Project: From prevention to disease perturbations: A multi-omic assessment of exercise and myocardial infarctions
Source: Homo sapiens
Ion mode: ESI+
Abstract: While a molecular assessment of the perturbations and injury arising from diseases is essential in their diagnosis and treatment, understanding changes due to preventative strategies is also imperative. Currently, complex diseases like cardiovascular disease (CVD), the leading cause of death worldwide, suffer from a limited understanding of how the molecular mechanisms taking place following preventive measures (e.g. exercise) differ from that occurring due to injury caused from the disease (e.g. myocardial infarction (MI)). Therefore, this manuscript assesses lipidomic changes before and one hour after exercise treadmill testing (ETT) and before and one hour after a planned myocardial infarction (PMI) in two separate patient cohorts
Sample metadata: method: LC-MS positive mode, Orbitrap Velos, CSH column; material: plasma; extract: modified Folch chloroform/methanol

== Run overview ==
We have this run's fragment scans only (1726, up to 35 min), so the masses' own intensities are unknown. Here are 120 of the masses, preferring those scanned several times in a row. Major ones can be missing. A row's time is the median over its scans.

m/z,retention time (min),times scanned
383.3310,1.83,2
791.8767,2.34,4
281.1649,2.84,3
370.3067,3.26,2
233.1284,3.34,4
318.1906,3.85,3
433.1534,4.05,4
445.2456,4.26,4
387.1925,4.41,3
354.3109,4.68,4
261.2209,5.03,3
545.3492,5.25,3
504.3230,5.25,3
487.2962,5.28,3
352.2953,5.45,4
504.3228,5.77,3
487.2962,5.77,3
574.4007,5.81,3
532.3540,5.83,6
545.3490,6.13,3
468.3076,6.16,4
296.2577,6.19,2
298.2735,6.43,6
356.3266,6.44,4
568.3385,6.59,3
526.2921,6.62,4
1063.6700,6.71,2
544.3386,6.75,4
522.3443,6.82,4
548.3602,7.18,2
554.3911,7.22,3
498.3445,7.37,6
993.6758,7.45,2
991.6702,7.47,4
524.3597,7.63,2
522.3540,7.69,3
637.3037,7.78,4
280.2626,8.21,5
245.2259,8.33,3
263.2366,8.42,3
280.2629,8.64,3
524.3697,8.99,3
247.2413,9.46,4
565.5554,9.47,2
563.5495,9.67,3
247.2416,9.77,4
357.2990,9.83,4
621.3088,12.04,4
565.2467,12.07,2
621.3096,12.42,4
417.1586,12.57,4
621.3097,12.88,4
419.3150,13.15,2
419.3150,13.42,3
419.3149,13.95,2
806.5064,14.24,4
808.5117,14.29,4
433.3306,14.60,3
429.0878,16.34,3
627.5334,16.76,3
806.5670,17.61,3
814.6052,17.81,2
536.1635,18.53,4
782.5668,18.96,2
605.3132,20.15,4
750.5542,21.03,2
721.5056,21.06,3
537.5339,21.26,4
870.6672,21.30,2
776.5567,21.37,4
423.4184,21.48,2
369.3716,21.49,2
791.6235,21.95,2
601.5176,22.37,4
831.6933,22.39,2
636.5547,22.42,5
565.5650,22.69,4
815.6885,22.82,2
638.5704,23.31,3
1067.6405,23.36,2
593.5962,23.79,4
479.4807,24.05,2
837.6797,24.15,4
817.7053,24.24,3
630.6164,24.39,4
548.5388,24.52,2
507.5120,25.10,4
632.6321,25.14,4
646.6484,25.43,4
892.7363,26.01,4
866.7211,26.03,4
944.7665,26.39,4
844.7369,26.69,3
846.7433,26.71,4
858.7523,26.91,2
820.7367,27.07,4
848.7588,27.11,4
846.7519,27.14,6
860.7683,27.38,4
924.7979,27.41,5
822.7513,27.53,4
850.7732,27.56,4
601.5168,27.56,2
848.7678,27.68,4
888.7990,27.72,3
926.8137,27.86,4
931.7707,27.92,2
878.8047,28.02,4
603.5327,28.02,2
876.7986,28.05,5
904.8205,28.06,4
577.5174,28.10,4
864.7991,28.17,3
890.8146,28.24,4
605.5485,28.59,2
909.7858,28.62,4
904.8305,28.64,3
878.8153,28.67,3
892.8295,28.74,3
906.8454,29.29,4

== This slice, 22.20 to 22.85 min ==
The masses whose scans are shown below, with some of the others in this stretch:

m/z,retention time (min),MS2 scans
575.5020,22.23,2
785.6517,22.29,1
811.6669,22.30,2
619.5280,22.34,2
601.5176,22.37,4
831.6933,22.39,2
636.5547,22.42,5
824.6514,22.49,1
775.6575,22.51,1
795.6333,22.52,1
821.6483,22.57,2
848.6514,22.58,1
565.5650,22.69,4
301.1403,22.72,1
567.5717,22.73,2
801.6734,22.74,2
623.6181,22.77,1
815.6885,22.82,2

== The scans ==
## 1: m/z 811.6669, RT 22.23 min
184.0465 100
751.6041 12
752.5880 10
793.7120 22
Tentative composition C47H92N2O6P+. This scan alone may not settle the call.

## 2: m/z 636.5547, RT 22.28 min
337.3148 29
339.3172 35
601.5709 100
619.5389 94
Tentative composition C39H74NO5+. This scan alone may not settle the call. Much of the strong signal is not assigned to this ion.

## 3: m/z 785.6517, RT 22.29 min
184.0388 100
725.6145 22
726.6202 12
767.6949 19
Ion C45H90N2O6P+, likely [M+H]+ of C45H89N2O6P; structure open.
Peak assignments:
  m/z 184.0388 C11H6NO2+

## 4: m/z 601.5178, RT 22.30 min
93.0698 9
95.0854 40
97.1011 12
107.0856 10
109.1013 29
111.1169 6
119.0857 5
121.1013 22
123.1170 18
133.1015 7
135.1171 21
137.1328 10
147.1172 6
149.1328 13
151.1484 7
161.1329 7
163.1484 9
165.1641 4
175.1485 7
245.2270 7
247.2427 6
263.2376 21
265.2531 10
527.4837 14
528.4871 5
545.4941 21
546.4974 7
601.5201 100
Tentative composition C39H69O4+.
Peak assignments:
  m/z 93.0698 C7H9+
  m/z 95.0854 C7H11+
  m/z 97.1011 C7H13+
  m/z 107.0856 C8H11+
  m/z 109.1013 C8H13+
  m/z 111.1169 C8H15+
  m/z 119.0857 C9H11+
  m/z 121.1013 C9H13+
  m/z 123.1170 C9H15+
  m/z 133.1015 C10H13+
  m/z 135.1171 C10H15+
  m/z 137.1328 C10H17+
  m/z 147.1172 C11H15+
  m/z 149.1328 C11H17+
  m/z 151.1484 C11H19+
  m/z 161.1329 C12H17+
  m/z 163.1484 C12H19+
  m/z 165.1641 C12H21+
  m/z 175.1485 C13H19+
  m/z 245.2270 C18H29+
  m/z 247.2427 C18H31+
  m/z 263.2376 C18H31O+
  m/z 265.2531 C18H33O+
  m/z 527.4837 C36H63O2+
  m/z 545.4941 C36H65O3+
  m/z 601.5201 precursor

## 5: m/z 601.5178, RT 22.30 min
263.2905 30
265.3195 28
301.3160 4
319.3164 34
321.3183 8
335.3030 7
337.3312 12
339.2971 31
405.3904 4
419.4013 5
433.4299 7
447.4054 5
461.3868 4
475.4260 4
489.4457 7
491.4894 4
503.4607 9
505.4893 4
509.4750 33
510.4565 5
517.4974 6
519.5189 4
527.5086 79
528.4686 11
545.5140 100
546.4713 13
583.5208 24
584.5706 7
Tentative composition C39H69O4+. This scan alone may not settle the call. Much of the strong signal is not assigned to this ion.

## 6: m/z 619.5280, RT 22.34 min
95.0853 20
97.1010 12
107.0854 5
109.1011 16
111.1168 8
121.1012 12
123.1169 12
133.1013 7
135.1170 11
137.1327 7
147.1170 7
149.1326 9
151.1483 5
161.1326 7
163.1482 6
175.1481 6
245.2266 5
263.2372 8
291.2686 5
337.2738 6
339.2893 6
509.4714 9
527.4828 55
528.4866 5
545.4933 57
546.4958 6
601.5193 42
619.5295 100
Ion C39H71O5+, likely [M+H]+ of C39H70O5; structure open.
Peak assignments:
  m/z 95.0853 C7H11+
  m/z 97.1010 C7H13+
  m/z 107.0854 C8H11+
  m/z 109.1011 C8H13+
  m/z 111.1168 C8H15+
  m/z 121.1012 C9H13+
  m/z 123.1169 C9H15+
  m/z 133.1013 C10H13+
  m/z 135.1170 C10H15+
  m/z 137.1327 C10H17+
  m/z 147.1170 C11H15+
  m/z 149.1326 C11H17+
  m/z 151.1483 C11H19+
  m/z 161.1326 C12H17+
  m/z 163.1482 C12H19+
  m/z 175.1481 C13H19+
  m/z 245.2266 C18H29+
  m/z 263.2372 C18H31O+
  m/z 291.2686 C20H35O+
  m/z 337.2738 C21H37O3+
  m/z 339.2893 C21H39O3+
  m/z 509.4714 C36H61O+
  m/z 527.4828 C36H63O2+
  m/z 545.4933 C36H65O3+
  m/z 601.5193 C39H69O4+
  m/z 619.5295 precursor

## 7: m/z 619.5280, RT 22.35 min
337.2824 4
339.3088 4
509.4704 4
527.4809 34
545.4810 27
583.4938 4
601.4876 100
Composition C39H71O5+; not identified further. This scan alone may not settle the call. Much of the strong signal is not assigned to this ion.

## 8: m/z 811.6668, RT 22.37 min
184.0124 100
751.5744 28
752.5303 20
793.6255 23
Probably SM 42:3;O2, C47H91N2O6P, as [M+H]+. This scan alone may not settle the call.

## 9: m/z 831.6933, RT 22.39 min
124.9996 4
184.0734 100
Ion C47H96N2O7P+, likely [M+H]+ of C47H95N2O7P; structure open.
Peak assignments:
  m/z 184.0734 C5H15NO4P+

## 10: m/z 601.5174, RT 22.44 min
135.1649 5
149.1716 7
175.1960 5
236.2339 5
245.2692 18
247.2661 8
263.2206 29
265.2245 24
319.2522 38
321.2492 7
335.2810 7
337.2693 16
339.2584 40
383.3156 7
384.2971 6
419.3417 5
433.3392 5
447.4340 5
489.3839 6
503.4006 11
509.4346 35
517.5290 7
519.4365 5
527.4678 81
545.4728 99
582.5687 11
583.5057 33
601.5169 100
Tentative composition C39H69O4+. This scan alone may not settle the call.

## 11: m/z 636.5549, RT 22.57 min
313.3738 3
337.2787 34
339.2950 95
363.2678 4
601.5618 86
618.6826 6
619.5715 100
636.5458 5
Composition C39H74NO5+; not identified further. This scan alone may not settle the call. Much of the strong signal is not assigned to this ion.

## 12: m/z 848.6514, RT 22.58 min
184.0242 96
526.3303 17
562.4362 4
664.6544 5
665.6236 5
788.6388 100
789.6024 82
Tentative composition C50H91NO7P+. This scan alone may not settle the call.

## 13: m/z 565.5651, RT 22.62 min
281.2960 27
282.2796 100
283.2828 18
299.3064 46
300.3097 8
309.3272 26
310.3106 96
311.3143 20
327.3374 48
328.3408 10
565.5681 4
[M+H]+ of C36H72N2O2; probably N-[2-(hexadecanoylamino)ethyl]octadecanamide, CCCCCCCCCCCCCCCCCC(=O)NCCNC(=O)CCCCCCCCCCCCCCC or a near isomer. Likely class: Fatty Acyls.
Peak assignments:
  m/z 281.2960 C18H37N2+
  m/z 282.2796 C18H36NO+
  m/z 299.3064 C18H39N2O+
  m/z 309.3272 C20H41N2+
  m/z 310.3106 C20H40NO+
  m/z 327.3374 C20H43N2O+
  m/z 565.5681 precursor

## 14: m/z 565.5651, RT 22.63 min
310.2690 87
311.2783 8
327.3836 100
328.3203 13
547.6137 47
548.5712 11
Composition C36H73N2O2+; not identified further. This scan alone may not settle the call. Much of the strong signal is not assigned to this ion.

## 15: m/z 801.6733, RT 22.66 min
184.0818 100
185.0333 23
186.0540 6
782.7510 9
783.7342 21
Tentative composition C46H92N2O6P+. What was isolated is the M+2 isotope of that ion.

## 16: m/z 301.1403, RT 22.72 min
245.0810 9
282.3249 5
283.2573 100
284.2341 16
Tentative composition C16H22NaO4+. This scan alone may not settle the call.

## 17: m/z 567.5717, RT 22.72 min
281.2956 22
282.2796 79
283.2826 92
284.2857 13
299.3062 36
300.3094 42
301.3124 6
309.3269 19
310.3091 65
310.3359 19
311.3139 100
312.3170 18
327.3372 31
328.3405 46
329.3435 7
Composition C36H73N2O2+; not identified further. What was isolated is the M+2 isotope of that ion.

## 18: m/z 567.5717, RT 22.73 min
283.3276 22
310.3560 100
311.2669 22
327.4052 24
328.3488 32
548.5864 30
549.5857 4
Composition C36H73N2O2+; not identified further. What was isolated is the M+2 isotope of that ion.

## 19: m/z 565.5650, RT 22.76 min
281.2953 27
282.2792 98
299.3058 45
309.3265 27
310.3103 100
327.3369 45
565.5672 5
[M+H]+ of C36H72N2O2; probably N-[2-(hexadecanoylamino)ethyl]octadecanamide, CCCCCCCCCCCCCCCCCC(=O)NCCNC(=O)CCCCCCCCCCCCCCC or a near isomer. Likely class: Fatty Acyls.
Peak assignments:
  m/z 281.2953 C18H37N2+
  m/z 282.2792 C18H36NO+
  m/z 299.3058 C18H39N2O+
  m/z 309.3265 C20H41N2+
  m/z 310.3103 C20H40NO+
  m/z 327.3369 C20H43N2O+
  m/z 565.5672 precursor

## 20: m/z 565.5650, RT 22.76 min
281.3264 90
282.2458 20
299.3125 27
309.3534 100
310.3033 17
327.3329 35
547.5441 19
Composition C36H73N2O2+; not identified further. This scan alone may not settle the call. Much of the strong signal is not assigned to this ion.

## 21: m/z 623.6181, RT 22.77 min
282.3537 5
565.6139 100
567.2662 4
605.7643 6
Likely inorganic or metal-containing ion.

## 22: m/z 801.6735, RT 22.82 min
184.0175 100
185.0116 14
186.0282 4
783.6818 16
Tentative composition C46H92N2O6P+. What was isolated is the M+2 isotope of that ion.

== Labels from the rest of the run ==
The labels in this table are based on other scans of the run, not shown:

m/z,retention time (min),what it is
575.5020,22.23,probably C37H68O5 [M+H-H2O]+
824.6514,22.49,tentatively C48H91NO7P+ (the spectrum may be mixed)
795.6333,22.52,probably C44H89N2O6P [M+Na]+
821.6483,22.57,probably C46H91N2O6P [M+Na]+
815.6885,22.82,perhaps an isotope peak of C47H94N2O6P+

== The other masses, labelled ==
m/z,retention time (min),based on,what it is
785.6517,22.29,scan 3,probably C45H89N2O6P [M+H]+
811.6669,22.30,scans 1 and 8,"likely SM 42:3;O2, C47H91N2O6P [M+H]+"
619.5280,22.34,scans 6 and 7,probably C39H70O5 [M+H]+
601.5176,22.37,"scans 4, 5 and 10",tentatively C39H69O4+
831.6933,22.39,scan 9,probably C47H95N2O7P [M+H]+
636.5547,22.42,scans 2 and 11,tentatively C39H74NO5+ (the spectrum may be mixed)
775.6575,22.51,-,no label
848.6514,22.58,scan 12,tentatively C50H91NO7P+
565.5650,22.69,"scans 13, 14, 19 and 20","likely N-[2-(hexadecanoylamino)ethyl]octadecanamide or an isomer, C36H72N2O2 [M+H]+, usually a lab contaminant"
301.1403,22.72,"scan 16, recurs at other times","tentatively C16H22NaO4+ (perhaps background, or a peak's tail)"
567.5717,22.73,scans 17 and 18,perhaps an isotope peak of C36H73N2O2+
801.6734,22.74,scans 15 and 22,perhaps an isotope peak of C46H92N2O6P+
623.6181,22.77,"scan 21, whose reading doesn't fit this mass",no label